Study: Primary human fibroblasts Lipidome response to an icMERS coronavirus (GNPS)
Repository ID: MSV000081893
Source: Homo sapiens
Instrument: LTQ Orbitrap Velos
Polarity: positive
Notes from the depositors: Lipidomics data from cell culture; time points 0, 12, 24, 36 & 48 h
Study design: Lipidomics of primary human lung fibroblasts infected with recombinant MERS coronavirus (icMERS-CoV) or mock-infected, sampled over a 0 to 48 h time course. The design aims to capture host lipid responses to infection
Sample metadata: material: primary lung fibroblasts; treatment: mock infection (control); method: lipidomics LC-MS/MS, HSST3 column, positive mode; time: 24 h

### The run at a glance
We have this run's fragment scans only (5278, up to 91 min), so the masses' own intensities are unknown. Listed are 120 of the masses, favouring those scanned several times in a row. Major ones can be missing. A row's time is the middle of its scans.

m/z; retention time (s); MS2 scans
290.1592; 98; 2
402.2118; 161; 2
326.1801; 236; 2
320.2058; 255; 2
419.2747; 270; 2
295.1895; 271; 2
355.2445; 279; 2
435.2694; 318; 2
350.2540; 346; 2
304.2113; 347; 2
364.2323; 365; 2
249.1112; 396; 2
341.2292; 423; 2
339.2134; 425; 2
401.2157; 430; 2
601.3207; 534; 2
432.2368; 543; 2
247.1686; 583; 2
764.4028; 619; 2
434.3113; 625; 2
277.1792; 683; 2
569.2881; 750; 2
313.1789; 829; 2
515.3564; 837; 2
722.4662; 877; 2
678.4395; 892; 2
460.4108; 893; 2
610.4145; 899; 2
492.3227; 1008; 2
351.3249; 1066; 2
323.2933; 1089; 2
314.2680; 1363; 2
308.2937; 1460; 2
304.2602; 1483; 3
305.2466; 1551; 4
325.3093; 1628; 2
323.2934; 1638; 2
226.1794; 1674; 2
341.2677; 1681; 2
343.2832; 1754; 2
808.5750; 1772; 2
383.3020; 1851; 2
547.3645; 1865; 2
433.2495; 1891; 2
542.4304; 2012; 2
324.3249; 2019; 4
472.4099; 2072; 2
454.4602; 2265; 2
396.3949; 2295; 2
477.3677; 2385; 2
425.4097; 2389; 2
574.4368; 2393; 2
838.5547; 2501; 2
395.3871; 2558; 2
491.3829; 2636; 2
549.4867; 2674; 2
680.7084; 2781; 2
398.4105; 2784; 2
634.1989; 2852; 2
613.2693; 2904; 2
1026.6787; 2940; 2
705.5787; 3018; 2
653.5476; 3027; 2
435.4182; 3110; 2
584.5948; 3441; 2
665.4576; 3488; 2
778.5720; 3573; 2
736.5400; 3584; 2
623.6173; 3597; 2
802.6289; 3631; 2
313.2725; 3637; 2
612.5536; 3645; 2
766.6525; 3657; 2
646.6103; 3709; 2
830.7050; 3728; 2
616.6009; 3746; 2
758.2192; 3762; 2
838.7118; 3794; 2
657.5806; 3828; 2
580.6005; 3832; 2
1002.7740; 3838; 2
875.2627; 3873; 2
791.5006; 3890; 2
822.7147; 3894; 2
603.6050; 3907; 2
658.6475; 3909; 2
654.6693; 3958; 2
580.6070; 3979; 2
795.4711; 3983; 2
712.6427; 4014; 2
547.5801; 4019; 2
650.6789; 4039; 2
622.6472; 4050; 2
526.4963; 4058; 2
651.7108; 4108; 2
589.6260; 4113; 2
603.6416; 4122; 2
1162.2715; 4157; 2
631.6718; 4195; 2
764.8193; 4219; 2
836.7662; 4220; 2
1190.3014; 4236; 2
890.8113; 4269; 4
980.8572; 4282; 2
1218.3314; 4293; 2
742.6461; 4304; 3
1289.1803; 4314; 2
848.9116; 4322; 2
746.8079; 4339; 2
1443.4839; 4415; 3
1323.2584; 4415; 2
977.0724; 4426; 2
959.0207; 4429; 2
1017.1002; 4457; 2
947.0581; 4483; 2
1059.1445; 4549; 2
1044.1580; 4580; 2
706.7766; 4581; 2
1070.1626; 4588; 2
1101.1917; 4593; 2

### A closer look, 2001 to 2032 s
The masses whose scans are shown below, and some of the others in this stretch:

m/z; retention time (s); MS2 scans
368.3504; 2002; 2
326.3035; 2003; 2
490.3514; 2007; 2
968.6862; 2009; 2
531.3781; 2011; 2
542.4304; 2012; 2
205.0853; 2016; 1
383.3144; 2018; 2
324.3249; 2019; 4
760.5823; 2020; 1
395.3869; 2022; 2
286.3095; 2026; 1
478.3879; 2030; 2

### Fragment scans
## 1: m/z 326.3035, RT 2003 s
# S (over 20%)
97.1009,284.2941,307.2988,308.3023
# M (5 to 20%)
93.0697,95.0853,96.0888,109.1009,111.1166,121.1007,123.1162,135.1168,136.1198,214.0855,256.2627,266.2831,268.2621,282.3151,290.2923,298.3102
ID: Likely formula C20H39NO2 ([M+H]+, ion C20H40NO2+). (p = 0.78).
Peak assignments:
  298.3102 C19H40NO+
  284.2941 C18H38NO+
  282.3151 C19H40N+
  268.2621 C17H34NO+
  266.2831 C18H36N+
  256.2627 C16H34NO+
  135.1168 C10H15+
  123.1162 C9H15+
  121.1007 C9H13+
  111.1166 C8H15+
  109.1009 C8H13+
  97.1009 C7H13+
  95.0853 C7H11+
  93.0697 C7H9+

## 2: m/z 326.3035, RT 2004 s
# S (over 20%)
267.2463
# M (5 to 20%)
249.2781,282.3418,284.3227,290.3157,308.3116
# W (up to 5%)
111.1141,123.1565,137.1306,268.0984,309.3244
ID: Ion formula C20H40NO2+; adduct and structure open. Much of the strong signal is not assigned to this ion.

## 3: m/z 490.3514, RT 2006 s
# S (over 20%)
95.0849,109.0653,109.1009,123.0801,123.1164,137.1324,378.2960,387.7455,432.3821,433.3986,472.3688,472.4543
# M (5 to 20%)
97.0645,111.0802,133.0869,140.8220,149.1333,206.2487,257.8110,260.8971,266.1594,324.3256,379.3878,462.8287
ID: Ion formula probably C29H48NO5+.

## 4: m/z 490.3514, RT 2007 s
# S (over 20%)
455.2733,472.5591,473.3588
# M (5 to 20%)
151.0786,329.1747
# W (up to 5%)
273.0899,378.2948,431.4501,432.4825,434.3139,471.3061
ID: Ion formula probably C29H48NO5+. A better scan would help confirm this. Much of the strong signal is not assigned to this ion.

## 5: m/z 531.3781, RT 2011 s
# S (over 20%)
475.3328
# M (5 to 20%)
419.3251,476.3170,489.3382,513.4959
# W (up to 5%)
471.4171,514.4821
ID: Formula candidates: C31H51N2O5+, score 0.16.

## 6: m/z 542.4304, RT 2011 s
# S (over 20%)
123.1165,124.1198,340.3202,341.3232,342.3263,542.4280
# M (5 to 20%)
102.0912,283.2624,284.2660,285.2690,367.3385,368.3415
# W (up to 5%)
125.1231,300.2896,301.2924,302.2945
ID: Ion formula probably C31H58NO6+. What was isolated is the M+2 isotope of that ion. (p = 0.73)

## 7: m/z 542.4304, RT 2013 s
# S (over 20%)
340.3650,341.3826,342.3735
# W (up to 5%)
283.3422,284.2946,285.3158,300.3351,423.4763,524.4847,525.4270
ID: Ion formula probably C31H58NO6+. What was isolated is the M+2 isotope of that ion.

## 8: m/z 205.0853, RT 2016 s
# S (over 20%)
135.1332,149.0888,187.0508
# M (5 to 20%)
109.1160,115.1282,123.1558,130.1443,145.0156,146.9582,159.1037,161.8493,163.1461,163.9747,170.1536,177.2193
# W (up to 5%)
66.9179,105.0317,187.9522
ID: Ion formula C12H13O3+; adduct and structure open. A better scan would help confirm this. Much of the strong signal is not assigned to this ion.

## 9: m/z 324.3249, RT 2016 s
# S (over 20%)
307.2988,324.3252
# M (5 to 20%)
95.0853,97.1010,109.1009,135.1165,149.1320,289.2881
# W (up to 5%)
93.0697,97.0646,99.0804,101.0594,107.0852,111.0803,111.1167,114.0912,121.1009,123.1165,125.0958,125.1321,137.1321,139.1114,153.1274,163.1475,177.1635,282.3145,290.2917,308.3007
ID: Ion formula probably C21H42NO+. (p = 0.83).
Peak assignments:
  324.3252 C21H42NO+ precursor
  307.2988 C21H39O+
  289.2881 C21H37+
  282.3145 C19H40N+
  177.1635 C13H21+
  163.1475 C12H19+
  149.1320 C11H17+
  139.1114 C9H15O+
  137.1321 C10H17+
  135.1165 C10H15+
  125.1321 C9H17+
  125.0958 C8H13O+
  123.1165 C9H15+
  121.1009 C9H13+
  114.0912 C6H12NO+
  111.1167 C8H15+
  111.0803 C7H11O+
  109.1009 C8H13+
  107.0852 C8H11+
  97.1010 C7H13+
  97.0646 C6H9O+
  95.0853 C7H11+
  93.0697 C7H9+

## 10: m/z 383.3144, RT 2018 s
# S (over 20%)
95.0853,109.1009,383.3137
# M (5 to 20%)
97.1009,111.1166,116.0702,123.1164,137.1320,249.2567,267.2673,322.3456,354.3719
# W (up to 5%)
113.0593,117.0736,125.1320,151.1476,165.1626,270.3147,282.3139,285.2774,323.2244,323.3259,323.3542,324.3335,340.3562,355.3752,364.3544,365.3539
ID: Ion formula probably C23H43O4+. (p = 0.56).
Peak assignments:
  383.3137 C23H43O4+ precursor
  285.2774 C18H37O2+
  267.2673 C18H35O+
  249.2567 C18H33+
  165.1626 C12H21+
  151.1476 C11H19+
  137.1320 C10H17+
  125.1320 C9H17+
  123.1164 C9H15+
  113.0593 C6H9O2+
  111.1166 C8H15+
  109.1009 C8H13+
  97.1009 C7H13+
  95.0853 C7H11+

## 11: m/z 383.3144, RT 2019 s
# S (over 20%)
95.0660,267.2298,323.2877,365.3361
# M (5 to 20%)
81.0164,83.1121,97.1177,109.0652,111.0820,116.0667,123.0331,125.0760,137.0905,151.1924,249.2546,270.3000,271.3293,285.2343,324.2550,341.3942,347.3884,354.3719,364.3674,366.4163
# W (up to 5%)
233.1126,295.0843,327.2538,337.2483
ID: Ion formula probably C23H43O4+. Much of the strong signal is not assigned to this ion.

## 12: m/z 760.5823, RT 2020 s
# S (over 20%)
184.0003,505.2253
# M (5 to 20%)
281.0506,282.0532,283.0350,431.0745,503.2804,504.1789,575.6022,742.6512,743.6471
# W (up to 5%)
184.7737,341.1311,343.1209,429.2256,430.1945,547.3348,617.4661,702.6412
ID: A weak lead: PC 34:1, C42H82NO8P, [M+H]+. (p = 0.67).
Peak assignments:
  184.0003 C3H7NO6P+

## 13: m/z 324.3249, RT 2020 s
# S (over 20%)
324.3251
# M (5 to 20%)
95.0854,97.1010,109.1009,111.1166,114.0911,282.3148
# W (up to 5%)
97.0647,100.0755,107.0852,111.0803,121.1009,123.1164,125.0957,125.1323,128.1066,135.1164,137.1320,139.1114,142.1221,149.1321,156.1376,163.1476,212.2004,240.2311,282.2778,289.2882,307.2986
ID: A weak lead: FA 21:1 amide, C21H41NO, [M+H]+. (p = 0.52).
Peak assignments:
  324.3251 C21H42NO+ precursor
  307.2986 C21H39O+
  289.2882 C21H37+
  282.3148 C19H40N+
  282.2778 C18H36NO+
  240.2311 C15H30NO+
  212.2004 C13H26NO+
  163.1476 C12H19+
  156.1376 C9H18NO+
  149.1321 C11H17+
  142.1221 C8H16NO+
  139.1114 C9H15O+
  137.1320 C10H17+
  135.1164 C10H15+
  128.1066 C7H14NO+
  125.1323 C9H17+
  125.0957 C8H13O+
  123.1164 C9H15+
  121.1009 C9H13+
  114.0911 C6H12NO+
  111.1166 C8H15+
  111.0803 C7H11O+
  109.1009 C8H13+
  107.0852 C8H11+
  100.0755 C5H10NO+
  97.1010 C7H13+
  97.0647 C6H9O+
  95.0854 C7H11+

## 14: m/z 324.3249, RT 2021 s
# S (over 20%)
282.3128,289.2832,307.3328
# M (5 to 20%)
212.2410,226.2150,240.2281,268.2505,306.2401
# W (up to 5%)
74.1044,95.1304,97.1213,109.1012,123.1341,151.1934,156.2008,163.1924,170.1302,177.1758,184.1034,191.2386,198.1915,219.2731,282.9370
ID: Ion formula probably C21H42NO+. A better scan would help confirm this. Much of the strong signal is not assigned to this ion.

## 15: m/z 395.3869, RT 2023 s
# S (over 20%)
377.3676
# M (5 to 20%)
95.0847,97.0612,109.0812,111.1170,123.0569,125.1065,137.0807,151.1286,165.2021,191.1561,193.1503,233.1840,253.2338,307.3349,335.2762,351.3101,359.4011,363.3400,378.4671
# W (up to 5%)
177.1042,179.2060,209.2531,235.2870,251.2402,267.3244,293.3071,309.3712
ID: Ion formula C26H51O2+; adduct and structure open. A better scan would help confirm this. Much of the strong signal is not assigned to this ion.

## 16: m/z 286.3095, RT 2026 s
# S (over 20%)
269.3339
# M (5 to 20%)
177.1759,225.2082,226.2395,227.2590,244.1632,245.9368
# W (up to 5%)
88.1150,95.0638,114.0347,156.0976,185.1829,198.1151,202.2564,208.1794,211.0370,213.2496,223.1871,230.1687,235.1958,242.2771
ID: Ion formula probably C18H40NO+. A better scan would help confirm this.

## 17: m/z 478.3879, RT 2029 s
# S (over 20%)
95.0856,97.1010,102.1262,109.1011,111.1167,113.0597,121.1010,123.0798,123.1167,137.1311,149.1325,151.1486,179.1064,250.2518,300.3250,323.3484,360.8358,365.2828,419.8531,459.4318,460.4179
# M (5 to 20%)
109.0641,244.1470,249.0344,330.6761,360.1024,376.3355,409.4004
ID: Ion formula probably C29H52NO4+. (p = 0.86).
Peak assignments:
  365.2828 C26H37O+
  300.3250 C19H42NO+
  250.2518 C17H32N+
  179.1064 C11H15O2+
  151.1486 C11H19+
  149.1325 C11H17+
  123.1167 C9H15+
  123.0798 C8H11O+
  121.1010 C9H13+
  113.0597 C6H9O2+
  111.1167 C8H15+
  109.1011 C8H13+
  109.0641 C7H9O+
  97.1010 C7H13+
  95.0856 C7H11+

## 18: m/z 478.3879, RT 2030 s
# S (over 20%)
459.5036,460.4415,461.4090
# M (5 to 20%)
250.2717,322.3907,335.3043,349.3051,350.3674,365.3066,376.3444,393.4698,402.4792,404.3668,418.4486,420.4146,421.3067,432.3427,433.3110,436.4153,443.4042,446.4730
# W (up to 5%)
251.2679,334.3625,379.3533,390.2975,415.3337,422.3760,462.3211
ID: Ion formula probably C29H52NO4+. A better scan would help confirm this. Much of the strong signal is not assigned to this ion.

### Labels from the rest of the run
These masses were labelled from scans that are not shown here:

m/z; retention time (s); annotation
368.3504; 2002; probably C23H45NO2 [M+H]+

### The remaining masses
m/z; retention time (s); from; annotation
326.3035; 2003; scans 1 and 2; probably C20H39NO2 [M+H]+
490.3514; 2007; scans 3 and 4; tentatively C29H48NO5+
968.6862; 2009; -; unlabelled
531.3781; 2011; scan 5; unlabelled
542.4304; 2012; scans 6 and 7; perhaps an isotope peak of C31H58NO6+
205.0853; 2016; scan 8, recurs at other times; probably C12H13O3+ (the spectrum may be mixed) (perhaps background, or a peak's tail)
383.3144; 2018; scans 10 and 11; tentatively C23H43O4+
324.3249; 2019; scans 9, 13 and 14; tentatively FA 21:1 amide, C21H41NO [M+H]+, usually a lab contaminant
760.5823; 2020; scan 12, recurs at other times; tentatively PC 34:1, C42H82NO8P [M+H]+ (perhaps background, or a peak's tail)
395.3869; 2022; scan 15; probably C26H51O2+ (the spectrum may be mixed)
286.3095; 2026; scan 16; tentatively C18H40NO+
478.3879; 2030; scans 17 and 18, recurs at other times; tentatively C29H52NO4+ (perhaps background, or a peak's tail)